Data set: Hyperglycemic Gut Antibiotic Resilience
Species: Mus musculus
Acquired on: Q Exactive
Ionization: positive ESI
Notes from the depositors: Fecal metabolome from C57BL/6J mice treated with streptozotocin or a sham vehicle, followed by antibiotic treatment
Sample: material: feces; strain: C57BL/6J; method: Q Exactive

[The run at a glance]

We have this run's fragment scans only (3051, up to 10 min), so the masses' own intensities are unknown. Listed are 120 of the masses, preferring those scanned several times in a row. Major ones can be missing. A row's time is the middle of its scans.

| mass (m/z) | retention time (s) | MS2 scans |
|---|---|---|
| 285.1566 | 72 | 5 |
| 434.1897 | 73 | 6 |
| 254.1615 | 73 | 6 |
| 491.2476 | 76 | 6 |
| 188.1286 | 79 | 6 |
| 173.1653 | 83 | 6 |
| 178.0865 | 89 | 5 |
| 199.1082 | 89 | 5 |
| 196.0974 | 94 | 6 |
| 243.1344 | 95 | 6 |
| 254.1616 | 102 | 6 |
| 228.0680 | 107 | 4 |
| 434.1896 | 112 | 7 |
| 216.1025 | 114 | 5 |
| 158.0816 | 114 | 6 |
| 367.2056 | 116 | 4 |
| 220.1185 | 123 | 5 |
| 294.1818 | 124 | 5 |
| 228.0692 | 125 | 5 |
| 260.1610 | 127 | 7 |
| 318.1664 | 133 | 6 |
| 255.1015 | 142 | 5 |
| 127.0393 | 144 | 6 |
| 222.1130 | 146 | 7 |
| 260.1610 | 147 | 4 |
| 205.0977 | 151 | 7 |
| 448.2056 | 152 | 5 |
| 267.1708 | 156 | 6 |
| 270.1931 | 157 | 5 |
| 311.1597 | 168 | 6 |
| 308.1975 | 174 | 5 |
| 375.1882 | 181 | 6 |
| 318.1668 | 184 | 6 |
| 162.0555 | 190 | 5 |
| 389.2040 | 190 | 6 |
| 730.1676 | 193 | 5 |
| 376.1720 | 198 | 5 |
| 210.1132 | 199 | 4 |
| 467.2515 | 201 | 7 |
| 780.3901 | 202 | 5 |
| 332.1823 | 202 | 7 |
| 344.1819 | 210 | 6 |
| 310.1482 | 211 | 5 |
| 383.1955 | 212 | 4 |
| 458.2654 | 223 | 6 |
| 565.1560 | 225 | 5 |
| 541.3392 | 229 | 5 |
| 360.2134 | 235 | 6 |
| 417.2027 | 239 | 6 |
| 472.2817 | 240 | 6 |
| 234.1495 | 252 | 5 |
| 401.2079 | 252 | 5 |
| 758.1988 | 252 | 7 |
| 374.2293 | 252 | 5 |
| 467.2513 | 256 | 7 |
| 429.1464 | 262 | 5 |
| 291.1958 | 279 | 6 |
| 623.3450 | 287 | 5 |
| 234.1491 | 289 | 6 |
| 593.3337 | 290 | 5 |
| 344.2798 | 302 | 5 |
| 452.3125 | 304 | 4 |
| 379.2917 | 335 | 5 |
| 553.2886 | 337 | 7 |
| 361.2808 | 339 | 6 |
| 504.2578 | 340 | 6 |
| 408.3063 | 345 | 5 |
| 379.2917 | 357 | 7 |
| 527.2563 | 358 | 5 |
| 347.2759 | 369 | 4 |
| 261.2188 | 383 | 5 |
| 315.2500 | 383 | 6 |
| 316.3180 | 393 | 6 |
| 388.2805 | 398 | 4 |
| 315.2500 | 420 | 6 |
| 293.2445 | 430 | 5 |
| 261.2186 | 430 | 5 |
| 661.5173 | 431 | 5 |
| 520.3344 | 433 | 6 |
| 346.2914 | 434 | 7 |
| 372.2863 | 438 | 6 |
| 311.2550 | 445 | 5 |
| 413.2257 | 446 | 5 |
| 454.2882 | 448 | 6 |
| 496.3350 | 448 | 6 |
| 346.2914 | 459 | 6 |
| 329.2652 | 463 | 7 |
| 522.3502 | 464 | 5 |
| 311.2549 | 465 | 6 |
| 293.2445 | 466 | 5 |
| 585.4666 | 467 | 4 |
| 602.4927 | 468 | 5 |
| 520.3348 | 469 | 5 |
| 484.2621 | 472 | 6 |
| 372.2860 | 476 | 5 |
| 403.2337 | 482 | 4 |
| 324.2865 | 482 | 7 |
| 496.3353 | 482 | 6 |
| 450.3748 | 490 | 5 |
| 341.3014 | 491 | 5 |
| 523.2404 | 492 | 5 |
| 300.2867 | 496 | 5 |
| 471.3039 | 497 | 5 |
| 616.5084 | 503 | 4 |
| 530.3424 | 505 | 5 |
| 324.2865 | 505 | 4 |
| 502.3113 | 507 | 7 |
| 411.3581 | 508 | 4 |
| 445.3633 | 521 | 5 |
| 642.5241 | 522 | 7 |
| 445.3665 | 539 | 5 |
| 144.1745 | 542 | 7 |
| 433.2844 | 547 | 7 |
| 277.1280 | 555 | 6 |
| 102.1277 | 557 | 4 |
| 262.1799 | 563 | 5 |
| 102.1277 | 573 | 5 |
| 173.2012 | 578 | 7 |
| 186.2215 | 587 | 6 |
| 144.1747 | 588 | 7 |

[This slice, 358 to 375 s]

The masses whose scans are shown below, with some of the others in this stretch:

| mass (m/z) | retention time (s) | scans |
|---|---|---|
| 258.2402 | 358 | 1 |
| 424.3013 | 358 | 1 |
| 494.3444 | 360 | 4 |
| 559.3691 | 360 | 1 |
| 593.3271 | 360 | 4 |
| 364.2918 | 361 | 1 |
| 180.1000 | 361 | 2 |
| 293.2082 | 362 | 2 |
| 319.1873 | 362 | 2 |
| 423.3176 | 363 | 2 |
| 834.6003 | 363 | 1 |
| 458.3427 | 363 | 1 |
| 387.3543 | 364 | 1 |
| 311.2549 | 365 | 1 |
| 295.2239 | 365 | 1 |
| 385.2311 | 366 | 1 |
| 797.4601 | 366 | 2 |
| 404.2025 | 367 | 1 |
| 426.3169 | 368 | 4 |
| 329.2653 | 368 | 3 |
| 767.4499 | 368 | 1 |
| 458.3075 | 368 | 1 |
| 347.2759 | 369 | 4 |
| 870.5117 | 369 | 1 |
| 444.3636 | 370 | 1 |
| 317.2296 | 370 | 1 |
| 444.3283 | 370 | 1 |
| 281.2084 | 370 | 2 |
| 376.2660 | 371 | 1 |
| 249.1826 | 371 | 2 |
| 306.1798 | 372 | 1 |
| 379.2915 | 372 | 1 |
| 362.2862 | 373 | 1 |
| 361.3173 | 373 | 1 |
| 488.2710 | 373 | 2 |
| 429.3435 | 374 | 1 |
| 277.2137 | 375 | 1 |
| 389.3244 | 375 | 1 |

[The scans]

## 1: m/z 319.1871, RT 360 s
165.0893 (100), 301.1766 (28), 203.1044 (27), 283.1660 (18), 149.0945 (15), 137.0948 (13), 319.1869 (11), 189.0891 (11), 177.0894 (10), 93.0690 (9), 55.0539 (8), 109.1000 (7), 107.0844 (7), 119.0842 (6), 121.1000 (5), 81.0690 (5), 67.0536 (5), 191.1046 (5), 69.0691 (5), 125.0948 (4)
Likely formula C19H26O4 ([M+H]+, ion C19H27O4+). This scan alone may not settle the call. Estimated probability 0.72.
Annotated peaks:
55.0539 = C4H7+
67.0536 = C5H7+
69.0691 = C5H9+
81.0690 = C6H9+
93.0690 = C7H9+
107.0844 = C8H11+
109.1000 = C8H13+
119.0842 = C9H11+
121.1000 = C9H13+
125.0948 = C8H13O+
137.0948 = C9H13O+
149.0945 = C10H13O+
165.0893 = C10H13O2+
177.0894 = C11H13O2+
189.0891 = C12H13O2+
191.1046 = C12H15O2+
203.1044 = C13H15O2+
283.1660 = C19H23O2+ (2 H2O lost)
301.1766 = C19H25O3+ (H2O lost)
319.1869 = C19H27O4+ precursor

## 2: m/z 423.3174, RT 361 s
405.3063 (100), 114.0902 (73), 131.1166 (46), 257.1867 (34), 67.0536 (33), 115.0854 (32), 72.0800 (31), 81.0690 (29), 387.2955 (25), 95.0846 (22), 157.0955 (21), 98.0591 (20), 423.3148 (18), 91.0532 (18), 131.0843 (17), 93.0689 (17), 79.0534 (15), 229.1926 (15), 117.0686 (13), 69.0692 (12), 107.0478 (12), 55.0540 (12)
Likely formula C24H42N2O4 ([M+H]+, ion C24H43N2O4+). This scan alone may not settle the call. Estimated probability 0.76.
Annotated peaks:
55.0540 = C4H7+
67.0536 = C5H7+
69.0692 = C5H9+
72.0800 = C4H10N+
79.0534 = C6H7+
81.0690 = C6H9+
91.0532 = C7H7+
93.0689 = C7H9+
95.0846 = C7H11+
98.0591 = C5H8NO+
107.0478 = C7H7O+
114.0902 = C6H12NO+
115.0854 = C5H11N2O+
117.0686 = C9H9+
131.0843 = C10H11+
131.1166 = C6H15N2O+
157.0955 = C7H13N2O2+
257.1867 = C13H25N2O3+
405.3063 = C24H41N2O3+ (H2O lost)

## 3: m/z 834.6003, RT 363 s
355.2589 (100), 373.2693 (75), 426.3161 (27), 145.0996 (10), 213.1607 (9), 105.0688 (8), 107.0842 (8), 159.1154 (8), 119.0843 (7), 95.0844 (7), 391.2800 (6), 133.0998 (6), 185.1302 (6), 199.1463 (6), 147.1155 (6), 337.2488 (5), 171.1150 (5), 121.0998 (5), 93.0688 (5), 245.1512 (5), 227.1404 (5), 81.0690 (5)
Ion formula C48H84NO10+; adduct and structure open. Estimated probability 0.95.
Annotated peaks:
81.0690 = C6H9+
93.0688 = C7H9+
95.0844 = C7H11+
105.0688 = C8H9+
107.0842 = C8H11+
119.0843 = C9H11+
121.0998 = C9H13+
133.0998 = C10H13+
145.0996 = C11H13+
147.1155 = C11H15+
159.1154 = C12H15+
171.1150 = C13H15+
185.1302 = C14H17+
199.1463 = C15H19+
227.1404 = C16H19O+
245.1512 = C16H21O2+
337.2488 = C24H33O+
355.2589 = C24H35O2+
373.2693 = C24H37O3+
391.2800 = C24H39O4+
426.3161 = C31H40N+

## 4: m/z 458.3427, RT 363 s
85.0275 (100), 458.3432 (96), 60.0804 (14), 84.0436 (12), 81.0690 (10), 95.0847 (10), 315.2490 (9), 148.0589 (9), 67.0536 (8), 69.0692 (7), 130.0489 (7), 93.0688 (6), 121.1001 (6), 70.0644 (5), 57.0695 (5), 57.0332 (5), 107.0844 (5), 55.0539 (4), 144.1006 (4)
Ion formula probably C25H48NO6+. The call may need more than this one scan. Estimated probability 0.52.
Annotated peaks:
55.0539 = C4H7+
57.0332 = C3H5O+
57.0695 = C4H9+
60.0804 = C3H10N+
67.0536 = C5H7+
69.0692 = C5H9+
70.0644 = C4H8N+
81.0690 = C6H9+
84.0436 = C4H6NO+
85.0275 = C4H5O2+
93.0688 = C7H9+
95.0847 = C7H11+
107.0844 = C8H11+
121.1001 = C9H13+
130.0489 = C5H8NO3+
144.1006 = C7H14NO2+
148.0589 = C5H10NO4+
458.3432 = C25H48NO6+ precursor

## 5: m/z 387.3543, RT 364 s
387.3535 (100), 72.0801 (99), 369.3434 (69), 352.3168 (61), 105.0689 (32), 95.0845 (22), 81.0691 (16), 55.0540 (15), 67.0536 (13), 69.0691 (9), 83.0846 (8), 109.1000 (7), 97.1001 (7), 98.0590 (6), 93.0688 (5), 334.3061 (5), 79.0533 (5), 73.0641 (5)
Likely formula C22H46N2O3 ([M+H]+, ion C22H47N2O3+). Estimated probability 0.92.
Annotated peaks:
55.0540 = C4H7+
67.0536 = C5H7+
69.0691 = C5H9+
72.0801 = C4H10N+
73.0641 = C4H9O+
79.0533 = C6H7+
81.0691 = C6H9+
83.0846 = C6H11+
93.0688 = C7H9+
95.0845 = C7H11+
97.1001 = C7H13+
98.0590 = C5H8NO+
105.0689 = C8H9+
109.1000 = C8H13+
352.3168 = C22H42NO2+ (H2O + NH3 lost)
369.3434 = C22H45N2O2+ (H2O lost)
387.3535 = C22H47N2O3+ precursor

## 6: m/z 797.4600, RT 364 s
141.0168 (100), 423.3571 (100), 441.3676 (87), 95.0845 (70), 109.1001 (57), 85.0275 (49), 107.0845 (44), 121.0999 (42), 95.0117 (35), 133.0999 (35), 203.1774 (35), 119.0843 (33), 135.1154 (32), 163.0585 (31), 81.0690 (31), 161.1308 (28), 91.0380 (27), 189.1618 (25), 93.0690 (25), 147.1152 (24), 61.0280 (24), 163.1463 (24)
Ion formula probably C42H69O14+. This scan alone may not settle the call. Estimated probability 0.52.
Annotated peaks:
61.0280 = C2H5O2+
81.0690 = C6H9+
85.0275 = C4H5O2+
91.0380 = C3H7O3+
93.0690 = C7H9+
95.0117 = C5H3O2+
95.0845 = C7H11+
107.0845 = C8H11+
109.1001 = C8H13+
119.0843 = C9H11+
121.0999 = C9H13+
133.0999 = C10H13+
135.1154 = C10H15+
141.0168 = C6H5O4+
147.1152 = C11H15+
161.1308 = C12H17+
163.0585 = C6H11O5+
163.1463 = C12H19+
189.1618 = C14H21+
203.1774 = C15H23+
423.3571 = C30H47O+
441.3676 = C30H49O2+
Ranked candidates for C42H68O14 [M+H]+:
0.13 Soyasaponin III, CC1(C)CC(O)C2(C)CCC3(C)C(=CCC4C5(C)CCC(OC6OC(C(=O)O)C(O)C(O)C6OC6OC(CO)C(O)C(O)C6O)C(C)(CO)C5CCC43C)C2C1
0.87 none of these

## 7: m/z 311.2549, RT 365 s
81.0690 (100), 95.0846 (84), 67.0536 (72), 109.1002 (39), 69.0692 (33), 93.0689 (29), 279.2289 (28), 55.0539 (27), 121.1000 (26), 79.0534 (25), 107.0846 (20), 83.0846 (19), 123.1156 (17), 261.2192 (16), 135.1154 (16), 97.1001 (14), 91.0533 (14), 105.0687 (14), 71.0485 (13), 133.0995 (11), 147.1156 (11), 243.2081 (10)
Ion formula C19H35O3+; adduct and structure open. This scan alone may not settle the call. Estimated probability 0.96.
Annotated peaks:
55.0539 = C4H7+
67.0536 = C5H7+
69.0692 = C5H9+
71.0485 = C4H7O+
79.0534 = C6H7+
81.0690 = C6H9+
83.0846 = C6H11+
91.0533 = C7H7+
93.0689 = C7H9+
95.0846 = C7H11+
97.1001 = C7H13+
105.0687 = C8H9+
107.0846 = C8H11+
109.1002 = C8H13+
121.1000 = C9H13+
123.1156 = C9H15+
133.0995 = C10H13+
135.1154 = C10H15+
147.1156 = C11H15+
243.2081 = C18H27+
261.2192 = C18H29O+
279.2289 = C18H31O2+ (CH4O lost)

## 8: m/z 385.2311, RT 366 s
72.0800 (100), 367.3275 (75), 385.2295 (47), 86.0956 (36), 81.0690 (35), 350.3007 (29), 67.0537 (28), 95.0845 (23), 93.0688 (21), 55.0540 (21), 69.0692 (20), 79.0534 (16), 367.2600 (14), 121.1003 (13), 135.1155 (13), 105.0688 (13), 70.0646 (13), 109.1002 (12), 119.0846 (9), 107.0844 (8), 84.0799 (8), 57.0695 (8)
Small ions: 86.0956 C5H12N+, 84.0799 C5H10N+, 72.0800 C4H10N+, 70.0646 C4H8N+, 69.0692 C5H9+, 57.0695 C4H9+, 55.0540 C4H7+.

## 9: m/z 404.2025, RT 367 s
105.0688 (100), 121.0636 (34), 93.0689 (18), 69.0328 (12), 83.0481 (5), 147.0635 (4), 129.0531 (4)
Ranked ion formulas (unconfirmed): C17H30N3O8+, score 0.44; C21H30N3O3S+, score 0.15.

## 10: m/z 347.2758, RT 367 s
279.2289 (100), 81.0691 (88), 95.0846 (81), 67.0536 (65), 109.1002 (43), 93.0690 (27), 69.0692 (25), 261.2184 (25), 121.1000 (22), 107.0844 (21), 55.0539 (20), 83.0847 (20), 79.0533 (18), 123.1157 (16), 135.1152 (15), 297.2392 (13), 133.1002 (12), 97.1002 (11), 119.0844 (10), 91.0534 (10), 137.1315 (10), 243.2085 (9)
Likely formula C19H38O5 ([M+H]+, ion C19H39O5+). This scan alone may not settle the call. Estimated probability 0.74.
Annotated peaks:
55.0539 = C4H7+
67.0536 = C5H7+
69.0692 = C5H9+
79.0533 = C6H7+
81.0691 = C6H9+
83.0847 = C6H11+
91.0534 = C7H7+
93.0690 = C7H9+
95.0846 = C7H11+
97.1002 = C7H13+
107.0844 = C8H11+
109.1002 = C8H13+
119.0844 = C9H11+
121.1000 = C9H13+
123.1157 = C9H15+
133.1002 = C10H13+
135.1152 = C10H15+
137.1315 = C10H17+
243.2085 = C18H27+
261.2184 = C18H29O+
279.2289 = C18H31O2+
297.2392 = C18H33O3+

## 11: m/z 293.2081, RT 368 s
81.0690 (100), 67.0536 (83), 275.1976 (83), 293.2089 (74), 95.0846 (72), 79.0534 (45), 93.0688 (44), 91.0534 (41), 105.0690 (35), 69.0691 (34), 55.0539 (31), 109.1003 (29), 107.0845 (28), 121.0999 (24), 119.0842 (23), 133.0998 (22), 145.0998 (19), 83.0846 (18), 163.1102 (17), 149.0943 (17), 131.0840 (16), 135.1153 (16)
Ion formula C18H29O3+; adduct and structure open. Estimated probability 0.90. Likely class: Fatty Acyls. This scan alone may not settle the call.
Annotated peaks:
55.0539 = C4H7+
67.0536 = C5H7+
69.0691 = C5H9+
79.0534 = C6H7+
81.0690 = C6H9+
83.0846 = C6H11+
91.0534 = C7H7+
93.0688 = C7H9+
95.0846 = C7H11+
105.0690 = C8H9+
107.0845 = C8H11+
109.1003 = C8H13+
119.0842 = C9H11+
121.0999 = C9H13+
131.0840 = C10H11+
133.0998 = C10H13+
135.1153 = C10H15+
145.0998 = C11H13+
149.0943 = C10H13O+
163.1102 = C11H15O+
275.1976 = C18H27O2+ (H2O lost)
293.2089 = C18H29O3+ precursor

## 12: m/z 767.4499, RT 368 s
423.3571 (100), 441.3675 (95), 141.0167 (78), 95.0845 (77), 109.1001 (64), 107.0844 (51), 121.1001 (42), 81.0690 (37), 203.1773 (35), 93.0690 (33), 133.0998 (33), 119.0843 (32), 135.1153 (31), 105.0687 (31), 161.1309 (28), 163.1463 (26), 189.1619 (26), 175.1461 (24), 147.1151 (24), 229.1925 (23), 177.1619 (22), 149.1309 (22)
[M+H]+ of C41H66O13; a weak lead is Soyasaponin IV, CC1(C)CC(O)C2(C)CCC3(C)C(=CCC4C5(C)CCC(OC6OC(C(=O)O)C(O)C(O)C6OC6OCC(O)C(O)C6O)C(C)(CO)C5CCC43C)C2C1 or something close to it. This scan alone may not settle the call. Estimated probability 0.67.
Annotated peaks:
81.0690 = C6H9+
93.0690 = C7H9+
95.0845 = C7H11+
105.0687 = C8H9+
107.0844 = C8H11+
109.1001 = C8H13+
119.0843 = C9H11+
121.1001 = C9H13+
133.0998 = C10H13+
135.1153 = C10H15+
141.0167 = C6H5O4+
147.1151 = C11H15+
149.1309 = C11H17+
161.1309 = C12H17+
163.1463 = C12H19+
175.1461 = C13H19+
177.1619 = C13H21+
189.1619 = C14H21+
203.1773 = C15H23+
229.1925 = C17H25+
423.3571 = C30H47O+
441.3675 = C30H49O2+
Ranked candidates for C41H66O13 [M+H]+:
0.13 Soyasaponin IV, CC1(C)CC(O)C2(C)CCC3(C)C(=CCC4C5(C)CCC(OC6OC(C(=O)O)C(O)C(O)C6OC6OCC(O)C(O)C6O)C(C)(CO)C5CCC43C)C2C1
0.87 none of these

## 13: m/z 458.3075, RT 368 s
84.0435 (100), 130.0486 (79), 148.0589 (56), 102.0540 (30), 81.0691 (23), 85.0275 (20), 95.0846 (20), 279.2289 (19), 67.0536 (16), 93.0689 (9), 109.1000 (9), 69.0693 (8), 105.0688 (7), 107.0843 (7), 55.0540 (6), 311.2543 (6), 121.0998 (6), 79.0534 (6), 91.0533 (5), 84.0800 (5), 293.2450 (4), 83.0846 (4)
Small ions: 102.0540 C4H8NO2+, 69.0693 C5H9+, 55.0540 C4H7+.

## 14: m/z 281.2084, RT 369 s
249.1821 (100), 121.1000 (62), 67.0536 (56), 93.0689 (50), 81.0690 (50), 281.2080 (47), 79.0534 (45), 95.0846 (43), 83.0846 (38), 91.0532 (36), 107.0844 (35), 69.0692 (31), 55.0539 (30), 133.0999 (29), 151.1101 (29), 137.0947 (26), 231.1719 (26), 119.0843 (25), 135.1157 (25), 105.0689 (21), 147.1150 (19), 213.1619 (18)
Ion formula C17H29O3+; adduct and structure open. Estimated probability 1.00.
Annotated peaks:
55.0539 = C4H7+
67.0536 = C5H7+
69.0692 = C5H9+
79.0534 = C6H7+
81.0690 = C6H9+
83.0846 = C6H11+
91.0532 = C7H7+
93.0689 = C7H9+
95.0846 = C7H11+
105.0689 = C8H9+
107.0844 = C8H11+
119.0843 = C9H11+
121.1000 = C9H13+
133.0999 = C10H13+
135.1157 = C10H15+
137.0947 = C9H13O+
147.1150 = C11H15+
151.1101 = C10H15O+
213.1619 = C16H21+
231.1719 = C16H23O+
249.1821 = C16H25O2+ (CH4O lost)
281.2080 = C17H29O3+ precursor

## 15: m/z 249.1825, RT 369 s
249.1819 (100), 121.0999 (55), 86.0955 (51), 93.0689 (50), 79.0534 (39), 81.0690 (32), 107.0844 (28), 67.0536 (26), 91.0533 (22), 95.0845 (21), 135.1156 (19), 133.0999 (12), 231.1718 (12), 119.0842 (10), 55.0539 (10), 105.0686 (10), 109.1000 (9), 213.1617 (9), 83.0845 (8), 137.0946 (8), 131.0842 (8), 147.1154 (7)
Ranked ion formulas (unconfirmed): C11H25N2O4+, score 0.13. Precursor loses H2O to 231.1718, 2 H2O to 213.1617. Small ions: 86.0955 C5H12N+, 83.0845 C6H11+, 55.0539 C4H7+.

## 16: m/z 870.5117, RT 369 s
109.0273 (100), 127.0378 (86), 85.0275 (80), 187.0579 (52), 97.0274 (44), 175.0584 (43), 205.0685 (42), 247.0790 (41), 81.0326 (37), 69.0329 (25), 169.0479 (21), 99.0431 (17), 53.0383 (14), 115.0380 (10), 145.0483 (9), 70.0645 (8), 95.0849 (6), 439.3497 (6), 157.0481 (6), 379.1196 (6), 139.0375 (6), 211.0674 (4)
Likely formula C45H72O15 ([M+NH4]+, ion C45H76NO15+). Estimated probability 0.93. Likely class: Prenol lipids.
Annotated peaks:
53.0383 = C4H5+
69.0329 = C4H5O+
81.0326 = C5H5O+
85.0275 = C4H5O2+
95.0849 = C7H11+
97.0274 = C5H5O2+
99.0431 = C5H7O2+
109.0273 = C6H5O2+
115.0380 = C5H7O3+
127.0378 = C6H7O3+
139.0375 = C7H7O3+
145.0483 = C6H9O4+
157.0481 = C7H9O4+
169.0479 = C8H9O4+
175.0584 = C7H11O5+
187.0579 = C8H11O5+
205.0685 = C8H13O6+
247.0790 = C10H15O7+

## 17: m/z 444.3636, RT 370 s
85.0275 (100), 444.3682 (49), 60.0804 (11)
Likely formula C25H49NO5 ([M+H]+, ion C25H50NO5+). This scan alone may not settle the call. Estimated probability 0.73.
Annotated peaks:
60.0804 = C3H10N+
85.0275 = C4H5O2+
444.3682 = C25H50NO5+ precursor

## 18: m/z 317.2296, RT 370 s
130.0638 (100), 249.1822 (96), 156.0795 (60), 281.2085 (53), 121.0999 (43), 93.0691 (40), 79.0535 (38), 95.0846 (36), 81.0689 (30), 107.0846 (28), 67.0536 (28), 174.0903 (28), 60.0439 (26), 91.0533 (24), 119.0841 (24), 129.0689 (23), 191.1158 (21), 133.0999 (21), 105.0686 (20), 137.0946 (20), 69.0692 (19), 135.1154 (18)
Precursor loses 2 H2O to 281.2085. Small ions: 69.0692 C5H9+, 60.0439 C2H6NO+.

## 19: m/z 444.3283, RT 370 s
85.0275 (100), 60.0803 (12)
Ion formula probably C24H46NO6+. Another ion of the same compound would help confirm this. Estimated probability 0.71.
Annotated peaks:
60.0803 = C3H10N+
85.0275 = C4H5O2+

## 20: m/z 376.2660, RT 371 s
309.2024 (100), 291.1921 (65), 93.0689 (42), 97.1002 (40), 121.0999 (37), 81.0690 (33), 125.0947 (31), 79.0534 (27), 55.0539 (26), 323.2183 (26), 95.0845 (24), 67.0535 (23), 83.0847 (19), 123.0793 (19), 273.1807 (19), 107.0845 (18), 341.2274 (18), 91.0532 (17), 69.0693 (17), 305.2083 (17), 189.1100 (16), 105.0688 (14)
Likely formula C19H34O6 ([M+NH4]+, ion C19H38NO6+). Estimated probability 0.98.
Annotated peaks:
55.0539 = C4H7+
67.0535 = C5H7+
69.0693 = C5H9+
79.0534 = C6H7+
81.0690 = C6H9+
83.0847 = C6H11+
91.0532 = C7H7+
93.0689 = C7H9+
95.0845 = C7H11+
97.1002 = C7H13+
105.0688 = C8H9+
107.0845 = C8H11+
121.0999 = C9H13+
123.0793 = C8H11O+
125.0947 = C8H13O+
189.1100 = C9H17O4+
291.1921 = C18H27O3+
305.2083 = C19H29O3+
309.2024 = C18H29O4+
323.2183 = C19H31O4+ (2 H2O + NH3 lost)

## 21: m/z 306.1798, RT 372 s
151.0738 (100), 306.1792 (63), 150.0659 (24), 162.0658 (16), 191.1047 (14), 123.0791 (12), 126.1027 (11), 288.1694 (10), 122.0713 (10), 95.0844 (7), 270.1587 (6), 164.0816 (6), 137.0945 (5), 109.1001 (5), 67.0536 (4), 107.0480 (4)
Ranked ion formulas (unconfirmed): C16H24N3O3+, score 0.75. If right, neutral C16H23N3O3, [M+H]+. If C16H24N3O3+: peaks explained: 288.1694 C16H22N3O2+, 270.1587 C16H20N3O+, 164.0816 C8H10N3O+, 162.0658 C8H8N3O+, 150.0659 C7H8N3O+, 126.1027 C6H12N3+, 122.0713 C6H8N3+, 109.1001 C8H13+, 95.0844 C7H11+, 67.0536 C5H7+. Precursor loses H2O to 288.1694.

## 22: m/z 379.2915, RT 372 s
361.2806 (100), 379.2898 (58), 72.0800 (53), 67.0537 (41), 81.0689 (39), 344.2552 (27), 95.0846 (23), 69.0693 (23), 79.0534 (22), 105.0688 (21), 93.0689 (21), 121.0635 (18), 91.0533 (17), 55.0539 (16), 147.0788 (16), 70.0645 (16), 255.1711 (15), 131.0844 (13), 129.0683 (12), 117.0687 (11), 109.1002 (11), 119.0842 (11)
Ranked ion formulas (unconfirmed): C22H39N2O3+, score 0.84. If right, neutral C22H38N2O3, [M+H]+. If C22H39N2O3+: peaks explained: 361.2806 C22H37N2O2+, 344.2552 C22H34NO2+, 255.1711 C13H23N2O3+, 147.0788 C10H11O+, 131.0844 C10H11+, 129.0683 C10H9+, 121.0635 C8H9O+, 119.0842 C9H11+, 117.0687 C9H9+, 109.1002 C8H13+, 105.0688 C8H9+, 95.0846 C7H11+, 93.0689 C7H9+, 91.0533 C7H7+, 81.0689 C6H9+, 79.0534 C6H7+, 72.0800 C4H10N+, 70.0645 C4H8N+, 69.0693 C5H9+, 67.0537 C5H7+, 55.0539 C4H7+. Precursor loses H2O to 361.2806, H2O + NH3 to 344.2552.

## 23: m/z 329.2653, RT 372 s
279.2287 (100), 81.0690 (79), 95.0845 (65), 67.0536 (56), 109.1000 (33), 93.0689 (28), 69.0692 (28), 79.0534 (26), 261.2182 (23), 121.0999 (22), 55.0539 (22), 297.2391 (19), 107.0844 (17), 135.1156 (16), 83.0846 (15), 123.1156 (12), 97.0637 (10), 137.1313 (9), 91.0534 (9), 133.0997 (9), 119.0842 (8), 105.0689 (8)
Appears at about the same time as scan 10, and together they fit one molecule, C19H38O5, as [M+H]+ there and [M+H-H2O]+ here. That would make the ion C19H37O4+.
Annotated peaks:
55.0539 = C4H7+
67.0536 = C5H7+
69.0692 = C5H9+
79.0534 = C6H7+
81.0690 = C6H9+
83.0846 = C6H11+
91.0534 = C7H7+
93.0689 = C7H9+
95.0845 = C7H11+
97.0637 = C6H9O+
105.0689 = C8H9+
107.0844 = C8H11+
109.1000 = C8H13+
119.0842 = C9H11+
121.0999 = C9H13+
123.1156 = C9H15+
133.0997 = C10H13+
135.1156 = C10H15+
137.1313 = C10H17+
261.2182 = C18H29O+
279.2287 = C18H31O2+
297.2391 = C18H33O3+ (CH4O lost)

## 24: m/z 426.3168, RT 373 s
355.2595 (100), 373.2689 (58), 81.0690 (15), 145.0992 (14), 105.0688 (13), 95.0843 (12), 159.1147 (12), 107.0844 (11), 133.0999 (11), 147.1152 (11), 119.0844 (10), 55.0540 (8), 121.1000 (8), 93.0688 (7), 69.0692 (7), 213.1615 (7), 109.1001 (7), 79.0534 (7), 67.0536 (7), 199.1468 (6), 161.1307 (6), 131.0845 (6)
Tentatively cholic acid, CC(CCC(=O)O)C1CCC2C3C(O)CC4CC(O)CCC4(C)C3CC(O)C12C (C24H40O5, [M+NH4]+). Estimated probability 0.56. Likely class: Steroids and steroid derivatives.
Annotated peaks:
55.0540 = C4H7+
67.0536 = C5H7+
69.0692 = C5H9+
79.0534 = C6H7+
81.0690 = C6H9+
93.0688 = C7H9+
95.0843 = C7H11+
105.0688 = C8H9+
107.0844 = C8H11+
109.1001 = C8H13+
119.0844 = C9H11+
121.1000 = C9H13+
131.0845 = C10H11+
133.0999 = C10H13+
145.0992 = C11H13+
147.1152 = C11H15+
161.1307 = C12H17+
199.1468 = C15H19+
213.1615 = C16H21+
355.2595 = C24H35O2+
Ranked candidates for C24H40O5 [M+NH4]+:
0.56 cholic acid, CC(CCC(=O)O)C1CCC2C3C(O)CC4CC(O)CCC4(C)C3CC(O)C12C
0.07 Muricholic acid, CC(CCC(=O)O)C1CCC2C3C(O)C(O)C4CC(O)CCC4(C)C3CCC12C
0.37 none of these

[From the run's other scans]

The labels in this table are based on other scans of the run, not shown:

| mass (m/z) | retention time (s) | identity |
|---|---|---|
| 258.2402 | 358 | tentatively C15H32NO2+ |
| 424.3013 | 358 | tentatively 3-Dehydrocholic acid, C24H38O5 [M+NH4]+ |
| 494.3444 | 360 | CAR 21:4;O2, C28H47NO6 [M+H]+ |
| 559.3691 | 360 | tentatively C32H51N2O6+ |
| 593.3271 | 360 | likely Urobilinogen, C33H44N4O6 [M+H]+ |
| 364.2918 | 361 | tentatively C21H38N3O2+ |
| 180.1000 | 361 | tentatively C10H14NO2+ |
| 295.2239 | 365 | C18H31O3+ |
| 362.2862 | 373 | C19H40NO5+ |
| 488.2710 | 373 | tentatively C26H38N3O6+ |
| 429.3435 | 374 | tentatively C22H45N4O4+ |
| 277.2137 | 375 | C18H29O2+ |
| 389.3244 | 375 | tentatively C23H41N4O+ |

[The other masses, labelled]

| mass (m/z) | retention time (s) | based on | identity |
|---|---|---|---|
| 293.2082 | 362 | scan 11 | probably C18H29O3+ |
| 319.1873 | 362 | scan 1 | probably C19H26O4 [M+H]+ |
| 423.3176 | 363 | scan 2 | probably C24H42N2O4 [M+H]+ |
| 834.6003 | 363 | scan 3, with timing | probably [2M+NH4]+ of the molecule that gives 426.3169 (tentatively cholic acid) |
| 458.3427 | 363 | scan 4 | tentatively C25H48NO6+ |
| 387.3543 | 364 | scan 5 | probably C22H46N2O3 [M+H]+ |
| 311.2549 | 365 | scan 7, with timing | probably [M+H-2H2O]+ of the molecule that gives 347.2759 (C19H38O5) |
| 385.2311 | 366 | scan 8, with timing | probably [M+K]+ of the molecule that gives 347.2759 (C19H38O5) |
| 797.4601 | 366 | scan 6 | tentatively C42H69O14+ |
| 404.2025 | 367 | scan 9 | unknown |
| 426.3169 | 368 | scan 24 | tentatively cholic acid, C24H40O5 [M+NH4]+ |
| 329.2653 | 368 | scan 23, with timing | probably [M+H-H2O]+ of the molecule that gives 347.2759 (C19H38O5) |
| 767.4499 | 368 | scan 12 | tentatively Soyasaponin IV or an isomer, C41H66O13 [M+H]+ |
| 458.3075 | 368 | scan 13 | unknown |
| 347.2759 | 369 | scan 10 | probably C19H38O5 [M+H]+ |
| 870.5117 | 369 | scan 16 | probably C45H72O15 [M+NH4]+ |
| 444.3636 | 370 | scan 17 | probably C25H49NO5 [M+H]+ |
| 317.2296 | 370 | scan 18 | unknown |
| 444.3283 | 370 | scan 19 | tentatively C24H46NO6+ |
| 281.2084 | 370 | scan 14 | C17H29O3+ |
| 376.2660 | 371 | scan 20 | probably C19H34O6 [M+NH4]+ |
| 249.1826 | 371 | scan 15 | unknown |
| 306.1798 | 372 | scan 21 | unknown |
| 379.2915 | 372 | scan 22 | unknown |
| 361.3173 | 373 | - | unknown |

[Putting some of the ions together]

- At 368 s, 2 masses probably come from one molecule, tentatively cholic acid (C24H40O5): 426.3169 [M+NH4]+ and 834.6003 [2M+NH4]+.
- At 369 s, 4 masses probably come from one molecule, C19H38O5: 347.2759 [M+H]+, 385.2311 [M+K]+, 329.2653 [M+H-H2O]+ and 311.2549 [M+H-2H2O]+.